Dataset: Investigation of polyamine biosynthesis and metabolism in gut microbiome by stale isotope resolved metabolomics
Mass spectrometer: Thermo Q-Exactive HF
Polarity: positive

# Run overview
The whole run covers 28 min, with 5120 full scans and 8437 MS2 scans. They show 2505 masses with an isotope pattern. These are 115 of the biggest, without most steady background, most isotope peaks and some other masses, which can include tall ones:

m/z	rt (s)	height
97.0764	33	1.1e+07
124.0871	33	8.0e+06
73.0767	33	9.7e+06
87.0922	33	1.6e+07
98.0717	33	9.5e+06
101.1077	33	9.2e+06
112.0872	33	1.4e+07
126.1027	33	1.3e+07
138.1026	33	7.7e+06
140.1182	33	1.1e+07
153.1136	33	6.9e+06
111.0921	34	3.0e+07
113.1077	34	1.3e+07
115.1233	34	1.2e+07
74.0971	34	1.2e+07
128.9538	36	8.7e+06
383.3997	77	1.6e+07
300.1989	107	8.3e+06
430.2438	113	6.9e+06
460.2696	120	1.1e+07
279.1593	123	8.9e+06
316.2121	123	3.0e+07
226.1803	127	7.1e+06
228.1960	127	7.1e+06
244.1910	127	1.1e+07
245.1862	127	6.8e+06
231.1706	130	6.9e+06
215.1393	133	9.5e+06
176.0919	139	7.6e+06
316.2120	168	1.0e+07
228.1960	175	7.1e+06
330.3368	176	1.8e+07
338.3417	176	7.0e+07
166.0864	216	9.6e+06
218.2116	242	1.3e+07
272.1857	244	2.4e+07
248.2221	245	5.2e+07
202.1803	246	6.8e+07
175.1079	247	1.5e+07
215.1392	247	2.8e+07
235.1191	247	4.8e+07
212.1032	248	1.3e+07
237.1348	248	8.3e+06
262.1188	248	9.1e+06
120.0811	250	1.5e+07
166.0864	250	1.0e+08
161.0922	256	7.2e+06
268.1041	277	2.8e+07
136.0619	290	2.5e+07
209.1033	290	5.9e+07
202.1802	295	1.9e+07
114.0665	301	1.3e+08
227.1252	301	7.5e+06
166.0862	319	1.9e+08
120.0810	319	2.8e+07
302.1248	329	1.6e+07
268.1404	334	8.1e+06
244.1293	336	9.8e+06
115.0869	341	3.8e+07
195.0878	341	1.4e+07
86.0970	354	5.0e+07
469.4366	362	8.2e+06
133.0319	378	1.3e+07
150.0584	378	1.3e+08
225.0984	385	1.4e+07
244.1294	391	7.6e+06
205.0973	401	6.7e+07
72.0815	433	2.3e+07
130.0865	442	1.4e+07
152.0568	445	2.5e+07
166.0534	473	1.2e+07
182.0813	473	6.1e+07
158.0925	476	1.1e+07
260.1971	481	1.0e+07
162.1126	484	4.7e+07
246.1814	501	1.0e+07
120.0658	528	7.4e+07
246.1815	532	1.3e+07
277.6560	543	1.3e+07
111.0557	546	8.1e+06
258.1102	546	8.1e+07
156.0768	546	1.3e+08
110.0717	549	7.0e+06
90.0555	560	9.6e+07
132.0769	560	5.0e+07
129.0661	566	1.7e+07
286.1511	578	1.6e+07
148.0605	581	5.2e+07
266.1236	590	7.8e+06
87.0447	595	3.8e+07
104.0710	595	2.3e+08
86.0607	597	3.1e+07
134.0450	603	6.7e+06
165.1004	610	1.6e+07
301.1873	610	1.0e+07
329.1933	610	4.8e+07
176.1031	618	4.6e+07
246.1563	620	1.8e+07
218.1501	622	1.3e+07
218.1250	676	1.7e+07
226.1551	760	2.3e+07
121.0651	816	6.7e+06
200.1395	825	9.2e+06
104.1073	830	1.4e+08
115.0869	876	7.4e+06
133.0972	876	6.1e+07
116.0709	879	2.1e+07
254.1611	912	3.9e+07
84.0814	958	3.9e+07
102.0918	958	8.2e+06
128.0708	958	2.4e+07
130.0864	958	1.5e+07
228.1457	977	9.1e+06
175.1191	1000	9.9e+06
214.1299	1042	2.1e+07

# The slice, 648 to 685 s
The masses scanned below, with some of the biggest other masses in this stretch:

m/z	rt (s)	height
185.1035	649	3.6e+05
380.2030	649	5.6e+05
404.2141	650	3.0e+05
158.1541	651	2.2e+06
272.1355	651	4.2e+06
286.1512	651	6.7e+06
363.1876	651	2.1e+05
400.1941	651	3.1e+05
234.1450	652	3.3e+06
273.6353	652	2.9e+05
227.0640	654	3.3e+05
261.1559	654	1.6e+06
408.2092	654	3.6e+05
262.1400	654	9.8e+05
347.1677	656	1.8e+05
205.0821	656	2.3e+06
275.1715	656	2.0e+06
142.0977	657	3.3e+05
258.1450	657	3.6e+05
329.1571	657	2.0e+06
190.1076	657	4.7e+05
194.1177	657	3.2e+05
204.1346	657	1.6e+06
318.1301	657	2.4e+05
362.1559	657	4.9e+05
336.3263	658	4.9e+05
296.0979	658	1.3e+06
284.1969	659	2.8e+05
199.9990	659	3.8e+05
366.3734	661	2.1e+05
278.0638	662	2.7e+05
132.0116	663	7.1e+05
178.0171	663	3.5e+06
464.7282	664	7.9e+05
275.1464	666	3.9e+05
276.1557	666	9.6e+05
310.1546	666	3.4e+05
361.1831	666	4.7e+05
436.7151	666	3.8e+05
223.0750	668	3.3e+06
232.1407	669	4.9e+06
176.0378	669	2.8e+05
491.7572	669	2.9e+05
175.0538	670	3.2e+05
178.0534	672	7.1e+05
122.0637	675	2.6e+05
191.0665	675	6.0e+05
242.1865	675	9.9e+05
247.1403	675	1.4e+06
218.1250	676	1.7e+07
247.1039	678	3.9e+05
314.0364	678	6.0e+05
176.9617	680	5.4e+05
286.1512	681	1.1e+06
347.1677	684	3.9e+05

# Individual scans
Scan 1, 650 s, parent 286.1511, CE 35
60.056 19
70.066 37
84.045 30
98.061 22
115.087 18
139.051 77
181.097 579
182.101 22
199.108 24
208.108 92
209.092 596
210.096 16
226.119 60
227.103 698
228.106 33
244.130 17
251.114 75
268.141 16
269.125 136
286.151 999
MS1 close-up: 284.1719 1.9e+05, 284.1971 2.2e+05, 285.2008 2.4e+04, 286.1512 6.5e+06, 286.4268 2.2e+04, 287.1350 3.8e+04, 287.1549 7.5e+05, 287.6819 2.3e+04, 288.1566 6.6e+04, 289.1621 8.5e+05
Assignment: Ion formula C11H20N5O4+; adduct and structure open. Estimated probability 1.00. Class: Carboxylic acids and derivatives.

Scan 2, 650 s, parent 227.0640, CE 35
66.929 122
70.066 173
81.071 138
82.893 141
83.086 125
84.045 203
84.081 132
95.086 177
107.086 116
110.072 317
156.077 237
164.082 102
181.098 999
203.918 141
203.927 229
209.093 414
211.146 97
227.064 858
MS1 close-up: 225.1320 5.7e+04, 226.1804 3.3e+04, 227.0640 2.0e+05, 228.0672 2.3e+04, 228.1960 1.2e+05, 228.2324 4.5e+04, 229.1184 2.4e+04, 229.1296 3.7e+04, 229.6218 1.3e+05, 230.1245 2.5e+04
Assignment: Ion formula C7H12N2NaO5+; adduct and structure open. Another ion of the same compound would help confirm this.

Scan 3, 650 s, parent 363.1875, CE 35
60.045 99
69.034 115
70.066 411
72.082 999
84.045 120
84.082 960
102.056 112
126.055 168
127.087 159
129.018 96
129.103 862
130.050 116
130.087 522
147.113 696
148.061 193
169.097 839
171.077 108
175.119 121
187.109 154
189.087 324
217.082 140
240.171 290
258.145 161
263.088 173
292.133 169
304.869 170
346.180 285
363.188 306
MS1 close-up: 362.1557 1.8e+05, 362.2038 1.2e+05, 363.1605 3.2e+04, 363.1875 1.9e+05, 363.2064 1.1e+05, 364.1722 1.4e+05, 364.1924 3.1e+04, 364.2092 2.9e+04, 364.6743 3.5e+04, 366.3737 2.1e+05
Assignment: Fragments: 84.082 C5H10N+, 72.082 C4H10N+. Ion formula probably C14H27N4O7+. Estimated probability 0.61.
Structure candidates for C14H26N4O7 [M+H]+, most likely first: Ser-Glu-Lys, NCCCCC(NC(=O)C(CCC(=O)O)NC(=O)C(N)CO)C(=O)O 15%; Asp-Thr-Lys, CC(O)C(NC(=O)C(N)CC(=O)O)C(=O)NC(CCCCN)C(=O)O 6%; Lys-Ser-Glu, NCCCCC(N)C(=O)NC(CO)C(=O)NC(CCC(=O)O)C(=O)O 4%; glutamylseryllysine, NCCCCC(NC(=O)C(CO)NC(=O)C(N)CCC(=O)O)C(=O)O 4%; none of these 71%

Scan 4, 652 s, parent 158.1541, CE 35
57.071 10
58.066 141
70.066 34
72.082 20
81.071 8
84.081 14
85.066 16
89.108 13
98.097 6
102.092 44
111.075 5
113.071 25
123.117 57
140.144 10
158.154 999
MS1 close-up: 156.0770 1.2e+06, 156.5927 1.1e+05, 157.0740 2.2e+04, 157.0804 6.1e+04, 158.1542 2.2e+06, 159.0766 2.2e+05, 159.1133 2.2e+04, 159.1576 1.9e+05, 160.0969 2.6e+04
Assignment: Neutral losses: H2O + NH3 to 123.117, C4H8 to 102.092. Peaks explained: 123.117 C9H15+, 102.092 C5H12NO+, 58.066 C3H8N+. [M+H]+ of C9H19NO; a weak lead is 2,2,6,6-Tetramethyl-4-piperidinol, CC1(C)CC(O)CC(C)(C)N1 or something close to it. Estimated probability 0.51.
Structure candidates for C9H19NO [M+H]+, most likely first: 2,2,6,6-Tetramethyl-4-piperidinol, CC1(C)CC(O)CC(C)(C)N1 42%; none of these 58%

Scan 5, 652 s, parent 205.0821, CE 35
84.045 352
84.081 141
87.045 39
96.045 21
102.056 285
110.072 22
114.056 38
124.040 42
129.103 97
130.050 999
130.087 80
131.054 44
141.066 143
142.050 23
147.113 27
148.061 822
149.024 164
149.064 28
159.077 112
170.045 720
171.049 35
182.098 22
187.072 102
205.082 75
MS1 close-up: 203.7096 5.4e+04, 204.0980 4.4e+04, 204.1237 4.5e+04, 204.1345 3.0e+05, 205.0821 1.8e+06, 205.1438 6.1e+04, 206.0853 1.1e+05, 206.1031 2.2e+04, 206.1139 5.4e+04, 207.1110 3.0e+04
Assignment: Neutral losses: H2O + NH3 to 170.045, CH2O2 to 159.077, CH2O2 + H2O to 141.066, C2H5NO2 to 130.050. Fragments: 148.061 C5H10NO4+, 130.050 C5H8NO3+. [M+H]+ of C7H12N2O5; probably glycyl-glutamate, NCC(=O)NC(CCC(=O)O)C(=O)O or a near isomer. Estimated probability 0.74. Class: Carboxylic acids and derivatives.

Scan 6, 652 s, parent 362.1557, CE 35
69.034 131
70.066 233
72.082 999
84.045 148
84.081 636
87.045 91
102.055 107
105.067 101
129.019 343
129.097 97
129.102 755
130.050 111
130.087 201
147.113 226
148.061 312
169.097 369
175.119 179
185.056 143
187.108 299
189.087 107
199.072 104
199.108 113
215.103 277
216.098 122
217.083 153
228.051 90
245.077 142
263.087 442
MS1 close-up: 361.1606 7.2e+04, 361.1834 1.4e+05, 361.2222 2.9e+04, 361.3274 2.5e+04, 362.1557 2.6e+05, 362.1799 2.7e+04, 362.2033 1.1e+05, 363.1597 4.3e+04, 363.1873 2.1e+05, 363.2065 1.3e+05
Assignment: Assigned product ions: 129.102 C6H13N2O+, 72.082 C4H10N+. Ion formula probably C14H24N3O8+. Estimated probability 0.63.
Structure candidates for C14H23N3O8 [M+H]+, most likely first: Val-Asp-Glu, CC(C)C(N)C(=O)NC(CC(=O)O)C(=O)NC(CCC(=O)O)C(=O)O 19%; Asp-Val-Glu, CC(C)C(NC(=O)C(N)CC(=O)O)C(=O)NC(CCC(=O)O)C(=O)O 8%; Val-Glu-Asp, CC(C)C(N)C(=O)NC(CCC(=O)O)C(=O)NC(CC(=O)O)C(=O)O 5%; CCCC(N)C(=O)NC(CC(=O)O)C(=O)NC(CCC(=O)O)C(=O)O (in silico) 3%; none of these 65%

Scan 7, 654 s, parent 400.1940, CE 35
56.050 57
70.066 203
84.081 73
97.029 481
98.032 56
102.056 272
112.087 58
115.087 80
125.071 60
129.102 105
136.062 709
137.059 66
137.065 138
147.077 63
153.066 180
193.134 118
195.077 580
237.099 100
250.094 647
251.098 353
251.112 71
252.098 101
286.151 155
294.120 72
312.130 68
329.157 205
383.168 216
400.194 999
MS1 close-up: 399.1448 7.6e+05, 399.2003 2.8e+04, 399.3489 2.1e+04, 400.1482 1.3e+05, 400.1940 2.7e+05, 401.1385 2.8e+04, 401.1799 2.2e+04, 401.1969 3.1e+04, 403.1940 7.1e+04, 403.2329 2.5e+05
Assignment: Neutral losses: NH3 to 383.168. Ion formula probably C15H26N7O6+. Another ion of the same compound would help confirm this. Estimated probability 0.86.

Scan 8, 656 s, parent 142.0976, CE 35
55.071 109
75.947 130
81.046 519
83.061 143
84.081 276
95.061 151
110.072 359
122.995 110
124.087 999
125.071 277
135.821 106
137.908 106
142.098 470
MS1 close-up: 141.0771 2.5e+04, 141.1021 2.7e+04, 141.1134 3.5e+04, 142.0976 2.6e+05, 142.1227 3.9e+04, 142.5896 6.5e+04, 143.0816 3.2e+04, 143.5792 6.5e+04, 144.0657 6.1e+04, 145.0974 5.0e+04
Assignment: Assigned product ions: 125.071 C6H9N2O+, 124.087 C6H10N3+, 110.072 C5H8N3+, 81.046 C4H5N2+. Ion formula C6H12N3O+; adduct and structure open. Estimated probability 1.00. Class: Organonitrogen compounds.

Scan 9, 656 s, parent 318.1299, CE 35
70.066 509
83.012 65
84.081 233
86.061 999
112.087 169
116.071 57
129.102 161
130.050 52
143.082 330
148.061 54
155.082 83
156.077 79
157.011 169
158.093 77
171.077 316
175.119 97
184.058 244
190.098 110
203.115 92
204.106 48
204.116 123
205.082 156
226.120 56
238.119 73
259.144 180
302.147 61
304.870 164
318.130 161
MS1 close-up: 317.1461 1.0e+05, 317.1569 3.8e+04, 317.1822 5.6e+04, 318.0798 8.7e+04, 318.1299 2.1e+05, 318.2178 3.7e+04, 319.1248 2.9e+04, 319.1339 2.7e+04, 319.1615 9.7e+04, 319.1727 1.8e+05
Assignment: Peaks explained: 86.061 C4H8NO+, 70.066 C4H8N+. C12H20N3O7+; most likely C12H19N3O7 as [M+H]+. No structure assigned. Estimated probability 0.95. Class: Carboxylic acids and derivatives.
Structure candidates for C12H19N3O7 [M+H]+, most likely first: O=C(O)CCC(NC(=O)CNC(=O)C1CC(O)CN1)C(=O)O (in silico) 15%; NCC(=O)N1CC(O)CC1C(=O)NC(CCC(=O)O)C(=O)O 5%; none of these 80%

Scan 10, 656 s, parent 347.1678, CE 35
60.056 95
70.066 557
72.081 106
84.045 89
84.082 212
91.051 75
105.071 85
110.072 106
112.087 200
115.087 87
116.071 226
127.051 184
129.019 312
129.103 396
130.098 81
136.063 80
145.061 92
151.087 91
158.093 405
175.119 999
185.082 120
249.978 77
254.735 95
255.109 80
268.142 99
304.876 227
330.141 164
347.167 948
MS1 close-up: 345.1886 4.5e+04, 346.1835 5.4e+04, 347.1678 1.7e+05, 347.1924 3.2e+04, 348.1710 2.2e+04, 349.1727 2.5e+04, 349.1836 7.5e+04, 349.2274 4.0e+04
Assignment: Assigned product ions: 175.119 C6H15N4O2+, 70.066 C4H8N+. C12H23N6O6+; most likely C12H22N6O6 as [M+H]+. No structure assigned. Estimated probability 0.93.

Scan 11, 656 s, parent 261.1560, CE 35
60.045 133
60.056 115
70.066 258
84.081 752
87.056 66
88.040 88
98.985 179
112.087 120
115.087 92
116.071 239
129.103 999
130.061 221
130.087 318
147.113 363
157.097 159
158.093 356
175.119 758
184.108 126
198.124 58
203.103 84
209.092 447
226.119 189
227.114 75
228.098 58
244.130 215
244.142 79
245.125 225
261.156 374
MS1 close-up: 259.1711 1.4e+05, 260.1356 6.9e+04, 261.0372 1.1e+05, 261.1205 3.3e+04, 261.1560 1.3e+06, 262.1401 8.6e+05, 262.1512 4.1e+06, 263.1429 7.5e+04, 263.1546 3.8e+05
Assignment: Peaks explained: 175.119 C6H15N4O2+, 158.093 C6H12N3O2+, 147.113 C6H15N2O2+, 130.087 C6H12NO2+, 129.103 C6H13N2O+, 84.081 C5H10N+. C10H21N4O4+; most likely C10H20N4O4 as [M+H]+. No structure assigned. Estimated probability 0.99. Class: Carboxylic acids and derivatives.
Structure candidates for C10H20N4O4 [M+H]+, most likely first: Asparaginyl-Lysine, NCCCCC(NC(=O)C(N)CC(N)=O)C(=O)O 18%; none of these 82%

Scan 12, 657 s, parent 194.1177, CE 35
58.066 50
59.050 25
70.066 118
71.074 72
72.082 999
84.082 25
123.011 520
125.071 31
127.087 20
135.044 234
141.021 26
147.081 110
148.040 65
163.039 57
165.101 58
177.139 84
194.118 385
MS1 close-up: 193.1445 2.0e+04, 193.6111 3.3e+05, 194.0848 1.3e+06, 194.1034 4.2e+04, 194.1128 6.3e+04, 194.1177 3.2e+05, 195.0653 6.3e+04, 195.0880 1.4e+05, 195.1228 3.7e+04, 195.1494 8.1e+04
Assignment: Fragment formulas: 147.081 C10H11O+, 135.044 C8H7O2+, 72.082 C4H10N+, 70.066 C4H8N+. Ion formula C11H16NO2+; adduct and structure open. Estimated probability 1.00.

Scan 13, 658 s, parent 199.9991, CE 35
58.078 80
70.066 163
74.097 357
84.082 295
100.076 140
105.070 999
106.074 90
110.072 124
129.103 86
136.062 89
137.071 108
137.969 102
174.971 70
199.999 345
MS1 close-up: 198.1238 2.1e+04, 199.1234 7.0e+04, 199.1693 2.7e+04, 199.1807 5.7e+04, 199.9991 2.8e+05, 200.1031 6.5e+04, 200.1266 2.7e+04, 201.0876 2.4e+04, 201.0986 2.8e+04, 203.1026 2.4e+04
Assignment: Ion formula C5H7NNaO4S+; adduct and structure open. Another ion of the same compound would help confirm this. Some main peaks are unassigned, so the spectrum may be mixed.

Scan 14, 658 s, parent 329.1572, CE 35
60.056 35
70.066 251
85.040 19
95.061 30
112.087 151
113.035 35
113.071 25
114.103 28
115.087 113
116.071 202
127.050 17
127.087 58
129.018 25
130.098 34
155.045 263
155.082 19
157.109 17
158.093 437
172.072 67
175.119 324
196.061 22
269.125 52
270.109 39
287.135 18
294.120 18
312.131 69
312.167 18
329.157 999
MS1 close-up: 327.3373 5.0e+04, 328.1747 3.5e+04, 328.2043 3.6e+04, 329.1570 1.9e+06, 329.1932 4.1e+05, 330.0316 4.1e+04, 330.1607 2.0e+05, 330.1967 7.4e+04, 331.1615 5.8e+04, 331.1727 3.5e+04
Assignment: Assigned product ions: 175.119 C6H15N4O2+, 158.093 C6H12N3O2+, 155.045 C6H7N2O3+, 116.071 C5H10NO2+, 112.087 C5H10N3+, 70.066 C4H8N+. C12H21N6O5+; most likely C12H20N6O5 as [M+H]+. No structure assigned. Estimated probability 0.94.

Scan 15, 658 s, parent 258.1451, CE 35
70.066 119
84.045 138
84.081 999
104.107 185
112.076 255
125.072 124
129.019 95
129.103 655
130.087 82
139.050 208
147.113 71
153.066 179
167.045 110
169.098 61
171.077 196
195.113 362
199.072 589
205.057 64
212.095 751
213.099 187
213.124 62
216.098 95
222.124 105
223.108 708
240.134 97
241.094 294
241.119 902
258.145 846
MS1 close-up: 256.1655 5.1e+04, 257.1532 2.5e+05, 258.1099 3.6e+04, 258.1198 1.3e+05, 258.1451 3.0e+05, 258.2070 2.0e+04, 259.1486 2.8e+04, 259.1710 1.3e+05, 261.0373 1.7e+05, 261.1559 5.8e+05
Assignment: Ion formula C11H20N3O4+; adduct and structure open. Another ion of the same compound would help confirm this. Estimated probability 0.97.

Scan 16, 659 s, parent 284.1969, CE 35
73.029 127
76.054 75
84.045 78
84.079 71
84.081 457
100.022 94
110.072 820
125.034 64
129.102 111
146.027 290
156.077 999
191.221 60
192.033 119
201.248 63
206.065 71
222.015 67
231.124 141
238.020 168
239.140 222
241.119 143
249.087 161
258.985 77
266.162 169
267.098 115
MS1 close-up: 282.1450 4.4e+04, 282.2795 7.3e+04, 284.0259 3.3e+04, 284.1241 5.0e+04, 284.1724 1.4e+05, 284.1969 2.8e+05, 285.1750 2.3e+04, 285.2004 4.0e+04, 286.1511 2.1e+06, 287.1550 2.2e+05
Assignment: Neutral losses: C2H7N to 239.140. Peaks explained: 156.077 C6H10N3O2+, 110.072 C5H8N3+. Ion formula probably C14H26N3O3+. Estimated probability 0.64.

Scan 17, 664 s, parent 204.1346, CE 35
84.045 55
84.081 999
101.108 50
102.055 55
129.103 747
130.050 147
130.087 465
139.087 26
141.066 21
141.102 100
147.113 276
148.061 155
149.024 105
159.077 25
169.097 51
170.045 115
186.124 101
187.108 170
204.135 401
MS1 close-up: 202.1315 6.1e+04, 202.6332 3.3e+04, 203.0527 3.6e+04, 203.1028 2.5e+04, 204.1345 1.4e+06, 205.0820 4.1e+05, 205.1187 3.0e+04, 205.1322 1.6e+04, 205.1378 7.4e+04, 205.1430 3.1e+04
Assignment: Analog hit: N2-Formyl Lysine | NCCCCC(N=CO)C(=O)O | [M+H]+ | delta +29.0265 | +CH3N. So [M+H]+ of C8H17N3O3. The formula is firmer than the structure.

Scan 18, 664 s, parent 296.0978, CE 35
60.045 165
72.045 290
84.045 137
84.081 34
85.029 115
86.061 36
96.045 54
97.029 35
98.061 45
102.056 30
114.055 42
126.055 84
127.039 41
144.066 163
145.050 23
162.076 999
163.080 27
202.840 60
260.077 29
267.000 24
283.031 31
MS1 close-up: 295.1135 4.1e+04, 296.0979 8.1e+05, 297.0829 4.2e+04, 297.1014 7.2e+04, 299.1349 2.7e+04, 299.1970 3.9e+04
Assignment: Assigned ions: 162.076 C6H12NO4+, 72.045 C3H6NO+. C10H18NO9+; most likely C10H17NO9 as [M+H]+. No structure assigned. Estimated probability 0.98.
Structure candidates for C10H17NO9 [M+H]+, most likely first: malyl alpha-glucosaminide, NC1C(OC(CC(=O)O)C(=O)O)OC(CO)C(O)C1O 44%; NC1C(OC(=O)C(O)CC(=O)O)OC(CO)C(O)C1O 7%; none of these 49%

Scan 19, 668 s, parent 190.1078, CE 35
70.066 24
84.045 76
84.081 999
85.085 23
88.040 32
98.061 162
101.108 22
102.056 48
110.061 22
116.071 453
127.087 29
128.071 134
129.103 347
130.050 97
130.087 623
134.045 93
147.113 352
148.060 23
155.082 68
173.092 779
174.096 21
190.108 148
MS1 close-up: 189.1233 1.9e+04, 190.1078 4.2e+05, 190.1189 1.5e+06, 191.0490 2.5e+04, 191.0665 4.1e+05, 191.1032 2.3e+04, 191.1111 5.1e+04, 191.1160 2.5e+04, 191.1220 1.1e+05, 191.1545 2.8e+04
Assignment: Neutral losses: C2H4O2 to 130.087. Assigned ions: 130.087 C6H12NO2+, 116.071 C5H10NO2+, 98.061 C5H8NO+, 84.081 C5H10N+. Ion formula probably C8H16NO4+. Estimated probability 0.76. The spectrum may be mixed.

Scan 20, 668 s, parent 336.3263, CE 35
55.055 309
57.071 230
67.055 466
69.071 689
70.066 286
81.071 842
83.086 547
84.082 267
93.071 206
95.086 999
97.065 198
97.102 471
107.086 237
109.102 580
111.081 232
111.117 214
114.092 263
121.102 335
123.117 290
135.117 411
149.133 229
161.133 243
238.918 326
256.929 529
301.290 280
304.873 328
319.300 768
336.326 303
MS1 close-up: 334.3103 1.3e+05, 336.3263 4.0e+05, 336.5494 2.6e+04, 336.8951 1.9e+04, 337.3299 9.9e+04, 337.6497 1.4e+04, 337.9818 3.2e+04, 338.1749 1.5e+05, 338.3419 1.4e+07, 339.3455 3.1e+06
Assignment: Neutral losses: NH3 to 319.300, H2O + NH3 to 301.290. Assigned product ions: 319.300 C22H39O+, 95.086 C7H11+, 81.071 C6H9+. Tentatively the lipid FA 22:2 amide (C22H41NO, [M+H]+). Estimated probability 0.89.

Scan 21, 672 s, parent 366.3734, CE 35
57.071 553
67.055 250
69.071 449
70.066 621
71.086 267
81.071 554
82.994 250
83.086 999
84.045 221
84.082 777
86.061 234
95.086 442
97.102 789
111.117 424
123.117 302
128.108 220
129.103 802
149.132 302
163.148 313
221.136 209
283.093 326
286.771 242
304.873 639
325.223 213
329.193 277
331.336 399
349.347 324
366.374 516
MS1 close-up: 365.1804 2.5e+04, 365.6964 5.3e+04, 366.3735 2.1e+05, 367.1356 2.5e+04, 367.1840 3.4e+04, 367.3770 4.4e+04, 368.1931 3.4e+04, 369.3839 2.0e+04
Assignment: Assigned product ions: 97.102 C7H13+, 84.082 C5H10N+, 83.086 C6H11+. Ion formula probably C24H48NO+. Estimated probability 0.77.

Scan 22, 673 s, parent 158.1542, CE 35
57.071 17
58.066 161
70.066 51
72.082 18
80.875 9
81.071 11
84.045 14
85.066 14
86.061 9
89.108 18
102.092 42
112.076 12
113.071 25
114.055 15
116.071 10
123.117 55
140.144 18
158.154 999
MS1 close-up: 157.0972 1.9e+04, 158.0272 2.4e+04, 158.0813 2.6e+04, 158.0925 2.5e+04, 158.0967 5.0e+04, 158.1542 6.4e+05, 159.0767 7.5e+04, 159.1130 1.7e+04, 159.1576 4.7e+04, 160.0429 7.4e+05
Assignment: Neutral losses: H2O to 140.144, H2O + NH3 to 123.117, C4H8 to 102.092. Peaks explained: 123.117 C9H15+, 102.092 C5H12NO+, 70.066 C4H8N+, 58.066 C3H8N+. [M+H]+ of C9H19NO, probably 2,2,6,6-Tetramethyl-4-piperidinol, CC1(C)CC(O)CC(C)(C)N1. Estimated probability 0.72.
Structure candidates for C9H19NO [M+H]+, most likely first: 2,2,6,6-Tetramethyl-4-piperidinol, CC1(C)CC(O)CC(C)(C)N1 72%; none of these 28%

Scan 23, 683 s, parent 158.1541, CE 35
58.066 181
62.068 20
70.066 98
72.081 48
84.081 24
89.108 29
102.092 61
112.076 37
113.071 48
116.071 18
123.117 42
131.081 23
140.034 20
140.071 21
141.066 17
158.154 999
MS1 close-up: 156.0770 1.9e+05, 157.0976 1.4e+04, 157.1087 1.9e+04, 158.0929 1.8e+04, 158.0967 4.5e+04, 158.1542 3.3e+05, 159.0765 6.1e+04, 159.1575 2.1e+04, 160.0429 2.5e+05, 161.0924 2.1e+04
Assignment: Neutral losses: H2O + NH3 to 123.117, C4H8 to 102.092. Peaks explained: 123.117 C9H15+, 102.092 C5H12NO+, 84.081 C5H10N+, 72.081 C4H10N+, 70.066 C4H8N+, 58.066 C3H8N+. [M+H]+ of C9H19NO, probably 2,2,6,6-Tetramethyl-4-piperidinol, CC1(C)CC(O)CC(C)(C)N1. Estimated probability 0.71.
Structure candidates for C9H19NO [M+H]+, most likely first: 2,2,6,6-Tetramethyl-4-piperidinol, CC1(C)CC(O)CC(C)(C)N1 71%; none of these 29%

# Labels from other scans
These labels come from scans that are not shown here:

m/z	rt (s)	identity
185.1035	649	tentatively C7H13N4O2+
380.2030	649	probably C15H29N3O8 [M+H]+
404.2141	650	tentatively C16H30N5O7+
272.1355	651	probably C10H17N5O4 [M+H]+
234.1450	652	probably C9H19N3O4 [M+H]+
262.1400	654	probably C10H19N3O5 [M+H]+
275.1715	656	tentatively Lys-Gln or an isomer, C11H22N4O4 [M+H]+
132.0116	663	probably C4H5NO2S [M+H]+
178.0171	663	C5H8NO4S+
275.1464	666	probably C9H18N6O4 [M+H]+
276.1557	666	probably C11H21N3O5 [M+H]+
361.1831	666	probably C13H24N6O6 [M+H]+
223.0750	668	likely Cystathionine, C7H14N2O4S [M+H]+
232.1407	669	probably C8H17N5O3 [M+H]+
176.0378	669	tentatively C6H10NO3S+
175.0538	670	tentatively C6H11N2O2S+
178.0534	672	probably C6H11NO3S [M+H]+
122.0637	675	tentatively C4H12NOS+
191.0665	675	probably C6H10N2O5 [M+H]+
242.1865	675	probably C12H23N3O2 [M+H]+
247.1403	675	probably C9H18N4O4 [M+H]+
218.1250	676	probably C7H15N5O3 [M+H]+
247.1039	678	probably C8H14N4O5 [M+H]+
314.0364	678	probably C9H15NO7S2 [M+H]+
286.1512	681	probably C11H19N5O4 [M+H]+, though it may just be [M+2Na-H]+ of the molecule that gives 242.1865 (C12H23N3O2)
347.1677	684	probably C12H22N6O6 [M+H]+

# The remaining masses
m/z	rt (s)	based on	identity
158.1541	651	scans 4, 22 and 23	likely 2,2,6,6-Tetramethyl-4-piperidinol, C9H19NO [M+H]+, usually a lab contaminant
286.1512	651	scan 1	C11H20N5O4+
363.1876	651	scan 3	tentatively C14H27N4O7+
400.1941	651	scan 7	tentatively C15H26N7O6+
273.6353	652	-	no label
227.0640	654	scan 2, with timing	probably [M+Na]+ of the molecule that gives 205.0821 (likely glycyl-glutamate or an isomer)
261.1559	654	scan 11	probably C10H20N4O4 [M+H]+
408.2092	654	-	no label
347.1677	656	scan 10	probably C12H22N6O6 [M+H]+
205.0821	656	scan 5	likely glycyl-glutamate or an isomer, C7H12N2O5 [M+H]+
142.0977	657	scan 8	C6H12N3O+
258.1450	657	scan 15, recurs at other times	probably C11H20N3O4+ (perhaps background, or a peak's tail)
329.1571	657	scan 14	probably C12H20N6O5 [M+H]+
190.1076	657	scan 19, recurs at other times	tentatively C8H16NO4+ (the spectrum may be mixed) (perhaps background, or a peak's tail)
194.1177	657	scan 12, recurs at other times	C11H16NO2+ (perhaps background, or a peak's tail)
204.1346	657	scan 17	probably C8H17N3O3 [M+H]+
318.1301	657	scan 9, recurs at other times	probably C12H19N3O7 [M+H]+ (perhaps background, or a peak's tail)
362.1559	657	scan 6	tentatively C14H24N3O8+
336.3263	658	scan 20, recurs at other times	tentatively FA 22:2 amide, C22H41NO [M+H]+, usually a lab contaminant (perhaps background, or a peak's tail)
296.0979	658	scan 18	probably C10H17NO9 [M+H]+
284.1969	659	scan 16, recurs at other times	tentatively C14H26N3O3+ (perhaps background, or a peak's tail)
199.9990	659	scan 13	probably C5H7NNaO4S+ (the spectrum may be mixed)
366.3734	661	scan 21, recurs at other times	tentatively C24H48NO+ (perhaps background, or a peak's tail)
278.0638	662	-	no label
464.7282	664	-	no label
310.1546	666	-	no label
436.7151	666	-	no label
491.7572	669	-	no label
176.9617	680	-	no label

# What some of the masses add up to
- At 656 s, 2 masses probably come from one molecule, likely glycyl-glutamate or an isomer (C7H12N2O5): 205.0821 [M+H]+ and 227.0640 [M+Na]+.